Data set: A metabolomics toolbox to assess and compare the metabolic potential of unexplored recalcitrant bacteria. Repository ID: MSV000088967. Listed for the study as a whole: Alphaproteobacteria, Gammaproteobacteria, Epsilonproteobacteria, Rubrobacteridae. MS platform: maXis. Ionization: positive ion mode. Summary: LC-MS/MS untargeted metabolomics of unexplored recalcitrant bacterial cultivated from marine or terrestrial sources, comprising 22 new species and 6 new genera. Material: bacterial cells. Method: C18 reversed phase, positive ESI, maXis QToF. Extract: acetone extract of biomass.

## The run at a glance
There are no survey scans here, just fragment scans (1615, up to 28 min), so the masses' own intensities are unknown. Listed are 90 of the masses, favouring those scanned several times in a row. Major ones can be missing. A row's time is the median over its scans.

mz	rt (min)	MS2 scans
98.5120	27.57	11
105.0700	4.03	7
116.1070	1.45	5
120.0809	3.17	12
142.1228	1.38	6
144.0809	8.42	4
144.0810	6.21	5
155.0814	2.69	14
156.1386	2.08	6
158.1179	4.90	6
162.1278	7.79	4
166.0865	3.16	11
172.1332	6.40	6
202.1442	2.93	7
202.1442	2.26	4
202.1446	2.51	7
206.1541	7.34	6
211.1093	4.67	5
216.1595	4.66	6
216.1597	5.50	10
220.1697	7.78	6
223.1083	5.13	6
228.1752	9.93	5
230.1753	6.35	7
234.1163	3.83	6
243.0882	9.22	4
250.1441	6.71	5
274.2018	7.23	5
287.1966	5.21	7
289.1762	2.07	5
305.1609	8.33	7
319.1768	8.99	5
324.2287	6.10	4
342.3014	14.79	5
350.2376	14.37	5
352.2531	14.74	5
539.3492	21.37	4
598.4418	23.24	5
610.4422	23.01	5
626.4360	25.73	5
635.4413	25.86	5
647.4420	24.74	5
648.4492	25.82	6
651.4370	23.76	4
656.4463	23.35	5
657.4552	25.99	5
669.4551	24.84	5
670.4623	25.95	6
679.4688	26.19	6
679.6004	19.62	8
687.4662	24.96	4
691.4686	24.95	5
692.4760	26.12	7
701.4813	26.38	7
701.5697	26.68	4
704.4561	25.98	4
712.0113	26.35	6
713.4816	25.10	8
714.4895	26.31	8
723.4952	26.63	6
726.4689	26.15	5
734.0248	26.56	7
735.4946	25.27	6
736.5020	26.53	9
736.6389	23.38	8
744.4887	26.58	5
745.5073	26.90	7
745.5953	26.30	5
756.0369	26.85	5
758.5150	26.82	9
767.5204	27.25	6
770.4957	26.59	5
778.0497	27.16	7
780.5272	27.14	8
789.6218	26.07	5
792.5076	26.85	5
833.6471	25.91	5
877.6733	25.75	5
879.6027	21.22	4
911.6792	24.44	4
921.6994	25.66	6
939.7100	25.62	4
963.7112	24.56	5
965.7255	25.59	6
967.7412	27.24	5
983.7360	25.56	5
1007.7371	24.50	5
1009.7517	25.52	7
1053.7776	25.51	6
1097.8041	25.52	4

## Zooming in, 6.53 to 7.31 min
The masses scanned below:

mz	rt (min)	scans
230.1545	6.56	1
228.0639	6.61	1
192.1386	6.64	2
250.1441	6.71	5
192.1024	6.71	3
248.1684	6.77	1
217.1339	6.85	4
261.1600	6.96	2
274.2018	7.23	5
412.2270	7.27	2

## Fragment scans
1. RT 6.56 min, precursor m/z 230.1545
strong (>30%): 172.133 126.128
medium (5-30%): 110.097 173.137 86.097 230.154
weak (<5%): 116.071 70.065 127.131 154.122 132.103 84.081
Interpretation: Small ions: 110.097 C7H12N+, 86.097 C5H12N+. Formula: undetermined. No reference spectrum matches.

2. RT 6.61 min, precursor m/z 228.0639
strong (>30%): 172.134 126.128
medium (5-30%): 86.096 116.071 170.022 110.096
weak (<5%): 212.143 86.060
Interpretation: Best ion formula, uncertain: C11H11NNaO3+. This ion alone may not settle the call. Much of the strong signal is not assigned to this ion.

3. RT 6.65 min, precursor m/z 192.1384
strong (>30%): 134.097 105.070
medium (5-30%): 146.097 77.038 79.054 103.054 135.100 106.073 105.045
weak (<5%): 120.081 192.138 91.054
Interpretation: Likely formula C12H17NO ([M+H]+, ion C12H18NO+). Estimated probability 0.90.
Peak formulas, by exact mass: 192.138 C12H18NO+ (precursor) | 146.097 C10H12N+ loss of C2H6O | 134.097 C9H12N+ loss of C3H6O | 120.081 C8H10N+ loss of C4H8O | 105.070 C8H9+ loss of C4H9NO | 103.054 C8H7+ loss of C4H11NO | 79.054 C6H7+ | 77.038 C6H5+

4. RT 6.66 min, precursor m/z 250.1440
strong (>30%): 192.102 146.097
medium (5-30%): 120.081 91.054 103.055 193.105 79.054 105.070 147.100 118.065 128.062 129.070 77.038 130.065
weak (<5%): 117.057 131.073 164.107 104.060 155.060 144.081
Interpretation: Ion formula C14H20NO3+; adduct and structure open. Estimated probability 1.00.
Peak formulas, by exact mass: 192.102 C11H14NO2+ loss of C3H6O | 146.097 C10H12N+ | 130.065 C9H8N+ | 129.070 C10H9+ | 120.081 C8H10N+ | 118.065 C8H8N+ | 105.070 C8H9+ | 103.055 C8H7+ | 91.054 C7H7+ | 79.054 C6H7+ | 77.038 C6H5+

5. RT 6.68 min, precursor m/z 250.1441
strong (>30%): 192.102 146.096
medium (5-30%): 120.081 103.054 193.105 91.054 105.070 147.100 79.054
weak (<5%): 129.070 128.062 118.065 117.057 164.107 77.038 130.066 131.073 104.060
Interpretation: Ion formula C14H20NO3+; adduct and structure open. Estimated probability 1.00.
Peak formulas, by exact mass: 192.102 C11H14NO2+ loss of C3H6O | 146.096 C10H12N+ | 129.070 C10H9+ | 120.081 C8H10N+ | 118.065 C8H8N+ | 105.070 C8H9+ | 103.054 C8H7+ | 91.054 C7H7+ | 79.054 C6H7+

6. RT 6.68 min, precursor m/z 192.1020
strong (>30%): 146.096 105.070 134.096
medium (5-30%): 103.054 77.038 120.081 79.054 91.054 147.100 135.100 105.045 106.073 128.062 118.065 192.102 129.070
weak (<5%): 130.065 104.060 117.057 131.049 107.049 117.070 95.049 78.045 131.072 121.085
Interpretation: Ion formula C11H14NO2+; adduct and structure open. Estimated probability 1.00.
Peak formulas, by exact mass: 192.102 C11H14NO2+ (precursor) | 146.096 C10H12N+ loss of CH2O2 | 134.096 C9H12N+ loss of C2H2O2 | 130.065 C9H8N+ loss of C2H6O2 | 129.070 C10H9+ loss of CH5NO2 | 120.081 C8H10N+ loss of C3H4O2 | 118.065 C8H8N+ loss of C3H6O2 | 105.070 C8H9+ loss of C3H5NO2 | 103.054 C8H7+ loss of C3H7NO2 | 91.054 C7H7+ | 79.054 C6H7+ | 77.038 C6H5+

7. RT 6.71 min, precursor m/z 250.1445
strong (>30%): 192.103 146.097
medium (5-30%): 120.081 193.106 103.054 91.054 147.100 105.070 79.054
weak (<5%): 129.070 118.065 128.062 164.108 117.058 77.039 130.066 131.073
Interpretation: Ion formula C14H20NO3+; adduct and structure open. Estimated probability 1.00.
Peak formulas, by exact mass: 192.103 C11H14NO2+ loss of C3H6O | 164.108 C10H14NO+ loss of C4H6O2 | 146.097 C10H12N+ | 129.070 C10H9+ | 120.081 C8H10N+ | 118.065 C8H8N+ | 105.070 C8H9+ | 103.054 C8H7+ | 91.054 C7H7+ | 79.054 C6H7+

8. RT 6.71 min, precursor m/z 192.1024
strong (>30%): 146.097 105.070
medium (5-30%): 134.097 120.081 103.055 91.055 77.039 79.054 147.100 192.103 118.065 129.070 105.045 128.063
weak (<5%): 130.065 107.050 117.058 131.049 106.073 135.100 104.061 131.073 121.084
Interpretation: Ion formula C11H14NO2+; adduct and structure open. Estimated probability 1.00.
Peak formulas, by exact mass: 192.103 C11H14NO2+ (precursor) | 146.097 C10H12N+ loss of CH2O2 | 134.097 C9H12N+ loss of C2H2O2 | 130.065 C9H8N+ loss of C2H6O2 | 129.070 C10H9+ loss of CH5NO2 | 120.081 C8H10N+ loss of C3H4O2 | 118.065 C8H8N+ loss of C3H6O2 | 107.050 C7H7O+ loss of C4H7NO | 105.070 C8H9+ loss of C3H5NO2 | 103.055 C8H7+ loss of C3H7NO2 | 91.055 C7H7+ | 79.054 C6H7+ | 77.039 C6H5+

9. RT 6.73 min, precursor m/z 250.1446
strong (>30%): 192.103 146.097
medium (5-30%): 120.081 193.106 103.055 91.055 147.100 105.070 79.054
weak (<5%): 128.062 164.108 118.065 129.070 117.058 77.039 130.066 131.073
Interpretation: Ion formula C14H20NO3+; adduct and structure open. Estimated probability 1.00.
Peak formulas, by exact mass: 192.103 C11H14NO2+ loss of C3H6O | 164.108 C10H14NO+ loss of C4H6O2 | 146.097 C10H12N+ | 129.070 C10H9+ | 120.081 C8H10N+ | 118.065 C8H8N+ | 105.070 C8H9+ | 103.055 C8H7+ | 91.055 C7H7+ | 79.054 C6H7+

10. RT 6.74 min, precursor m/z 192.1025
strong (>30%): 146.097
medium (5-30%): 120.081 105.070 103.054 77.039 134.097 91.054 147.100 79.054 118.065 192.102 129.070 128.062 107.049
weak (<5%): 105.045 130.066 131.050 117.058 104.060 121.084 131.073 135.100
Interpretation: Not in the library, but it fragments like 2-Hydroxy-N-phenylpropanamide (CC(O)C(=O)Nc1ccccc1) offset by +26.0157 = +C2H2. Formula C11H13NO2, [M+H]+. The formula is firmer than the structure.
Peak formulas, by exact mass: 192.102 C11H14NO2+ (precursor) | 146.097 C10H12N+ loss of CH2O2 | 129.070 C10H9+ loss of CH5NO2 | 120.081 C8H10N+ loss of C3H4O2 | 118.065 C8H8N+ loss of C3H6O2 | 105.070 C8H9+ loss of C3H5NO2 | 103.054 C8H7+ loss of C3H7NO2 | 91.054 C7H7+ | 79.054 C6H7+ | 77.039 C6H5+

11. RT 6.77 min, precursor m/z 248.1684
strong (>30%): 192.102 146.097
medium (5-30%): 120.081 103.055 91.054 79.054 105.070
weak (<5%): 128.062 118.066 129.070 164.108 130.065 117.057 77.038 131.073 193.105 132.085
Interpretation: Formula: undetermined. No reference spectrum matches.

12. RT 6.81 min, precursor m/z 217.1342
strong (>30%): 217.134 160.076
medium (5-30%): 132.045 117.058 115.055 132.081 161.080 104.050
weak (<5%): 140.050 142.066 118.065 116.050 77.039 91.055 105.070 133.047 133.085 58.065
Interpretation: Likely formula C13H16N2O ([M+H]+, ion C13H17N2O+). Estimated probability 0.88.
Peak formulas, by exact mass: 217.134 C13H17N2O+ (precursor) | 160.076 C10H10NO+ loss of C3H7N | 142.066 C10H8N+ loss of C3H9NO | 140.050 C10H6N+ | 132.081 C9H10N+ loss of C4H7NO | 132.045 C8H6NO+ loss of C5H11N | 118.065 C8H8N+ loss of C5H9NO | 116.050 C8H6N+ | 115.055 C9H7+ | 105.070 C8H9+ | 104.050 C7H6N+ | 91.055 C7H7+ | 77.039 C6H5+
Ranked candidates for C13H16N2O [M+H]+: 5% 2'-ethylspiro[1H-indole-3,3'-pyrrolidine]-2-one, CCC1NCCC12C(=O)Nc1ccccc12 | 4% CC1N(C)CCC12C(=O)Nc1ccccc12 (in silico) | 4% 2',2'-dimethylspiro[1H-indole-3,3'-pyrrolidine]-2-one, CC1(C)NCCC12C(=O)Nc1ccccc12 | 3% 1'-ethylspiro[1H-indole-3,3'-pyrrolidine]-2-one, CCN1CCC2(C1)C(=O)Nc1ccccc12 | 84% not listed

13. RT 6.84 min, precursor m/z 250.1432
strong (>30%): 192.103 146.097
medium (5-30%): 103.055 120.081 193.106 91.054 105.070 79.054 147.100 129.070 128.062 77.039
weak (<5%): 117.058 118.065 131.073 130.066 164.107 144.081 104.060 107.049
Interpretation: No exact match. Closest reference: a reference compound, CC(Cc1ccccc1)NC(CC(=O)O)C(=O)O ([M+H]+ 252.1230), shifted by -1.9793 (+CH2 -O). So [M+H]+ of C14H19NO3. The scaffold is a hypothesis.
Peak formulas, by exact mass: 192.103 C11H14NO2+ loss of C3H6O | 164.107 C10H14NO+ loss of C4H6O2 | 146.097 C10H12N+ | 129.070 C10H9+ | 120.081 C8H10N+ | 118.065 C8H8N+ | 105.070 C8H9+ | 91.054 C7H7+

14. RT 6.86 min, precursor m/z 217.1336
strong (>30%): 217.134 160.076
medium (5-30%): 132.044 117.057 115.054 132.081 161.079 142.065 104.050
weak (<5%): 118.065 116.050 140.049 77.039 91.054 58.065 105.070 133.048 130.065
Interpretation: Likely formula C13H16N2O ([M+H]+, ion C13H17N2O+). Estimated probability 0.88.
Peak formulas, by exact mass: 217.134 C13H17N2O+ (precursor) | 160.076 C10H10NO+ loss of C3H7N | 142.065 C10H8N+ loss of C3H9NO | 140.049 C10H6N+ | 132.081 C9H10N+ loss of C4H7NO | 132.044 C8H6NO+ loss of C5H11N | 118.065 C8H8N+ loss of C5H9NO | 116.050 C8H6N+ | 115.054 C9H7+ | 104.050 C7H6N+
Ranked candidates for C13H16N2O [M+H]+: 5% 2'-ethylspiro[1H-indole-3,3'-pyrrolidine]-2-one, CCC1NCCC12C(=O)Nc1ccccc12 | 4% CC1N(C)CCC12C(=O)Nc1ccccc12 (in silico) | 4% 2',2'-dimethylspiro[1H-indole-3,3'-pyrrolidine]-2-one, CC1(C)NCCC12C(=O)Nc1ccccc12 | 3% 1'-ethylspiro[1H-indole-3,3'-pyrrolidine]-2-one, CCN1CCC2(C1)C(=O)Nc1ccccc12 | 84% not listed

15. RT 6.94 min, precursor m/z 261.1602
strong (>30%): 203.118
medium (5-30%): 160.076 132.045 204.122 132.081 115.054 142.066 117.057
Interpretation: Likely formula C15H20N2O2 ([M+H]+, ion C15H21N2O2+). Estimated probability 0.97.
Peak formulas, by exact mass: 203.118 C12H15N2O+ loss of C3H6O | 160.076 C10H10NO+ | 142.066 C10H8N+ | 132.081 C9H10N+ | 132.045 C8H6NO+ | 115.054 C9H7+
Ranked candidates for C15H20N2O2 [M+H]+: 49% CC(=O)CC(C)NCCc1c[nH]c2ccc(O)cc12 | 8% 5-[2-[methyl(3-oxobutyl)amino]ethyl]-1,3-dihydroindol-2-one, CC(=O)CCN(C)CCc1ccc2c(c1)CC(=O)N2 | 5% CC(=O)CCN1CC2CC(C1)c1cccc(=O)n1C2 | 38% not listed

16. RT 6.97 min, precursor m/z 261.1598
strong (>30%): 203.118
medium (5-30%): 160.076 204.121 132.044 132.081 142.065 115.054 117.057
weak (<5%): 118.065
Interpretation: Likely formula C15H20N2O2 ([M+H]+, ion C15H21N2O2+). Estimated probability 0.97.
Peak formulas, by exact mass: 203.118 C12H15N2O+ loss of C3H6O | 160.076 C10H10NO+ | 142.065 C10H8N+ | 132.081 C9H10N+ | 132.044 C8H6NO+ | 118.065 C8H8N+ | 115.054 C9H7+
Ranked candidates for C15H20N2O2 [M+H]+: 49% CC(=O)CC(C)NCCc1c[nH]c2ccc(O)cc12 | 8% 5-[2-[methyl(3-oxobutyl)amino]ethyl]-1,3-dihydroindol-2-one, CC(=O)CCN(C)CCc1ccc2c(c1)CC(=O)N2 | 5% CC(=O)CCN1CC2CC(C1)c1cccc(=O)n1C2 | 38% not listed

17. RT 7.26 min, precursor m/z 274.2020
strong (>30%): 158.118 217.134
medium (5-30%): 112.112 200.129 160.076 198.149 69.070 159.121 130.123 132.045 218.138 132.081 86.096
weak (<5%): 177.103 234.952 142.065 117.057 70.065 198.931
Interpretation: Best ion formula, uncertain: C14H28NO4+. Estimated probability 0.69.
Peak formulas, by exact mass: 200.129 C10H18NO3+ loss of C4H10O | 198.149 C11H20NO2+ loss of C3H8O2 | 158.118 C8H16NO2+ | 132.081 C9H10N+ | 130.123 C7H16NO+ | 112.112 C7H14N+ | 86.096 C5H12N+ | 69.070 C5H9+

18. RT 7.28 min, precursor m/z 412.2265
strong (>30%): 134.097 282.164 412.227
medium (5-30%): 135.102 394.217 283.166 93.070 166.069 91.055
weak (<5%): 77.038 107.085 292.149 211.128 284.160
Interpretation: Losses from the precursor: H2O to 394.217. Ranked ion formulas (unconfirmed): C20H34N3O4S+ 0.54. The first would be C20H33N3O4S as [M+H]+. Under C20H34N3O4S+: assigned product ions: 394.217 C20H32N3O3S+, 282.164 C14H24N3OS+, 166.069 C9H12NS+, 134.097 C9H12N+, 93.070 C7H9+, 91.055 C7H7+, 77.038 C6H5+. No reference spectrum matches.

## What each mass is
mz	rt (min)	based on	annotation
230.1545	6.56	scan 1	unlabelled
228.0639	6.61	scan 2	tentatively C11H11NNaO3+ (the spectrum may be mixed)
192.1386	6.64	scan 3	probably C12H17NO [M+H]+
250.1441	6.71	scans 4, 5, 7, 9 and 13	probably C14H19NO3 [M+H]+
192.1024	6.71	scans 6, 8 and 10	probably C11H13NO2 [M+H]+
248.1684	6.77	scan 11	unlabelled
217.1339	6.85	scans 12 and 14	probably C13H16N2O [M+H]+
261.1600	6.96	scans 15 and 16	probably C15H20N2O2 [M+H]+
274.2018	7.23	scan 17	tentatively C14H28NO4+
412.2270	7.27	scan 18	unlabelled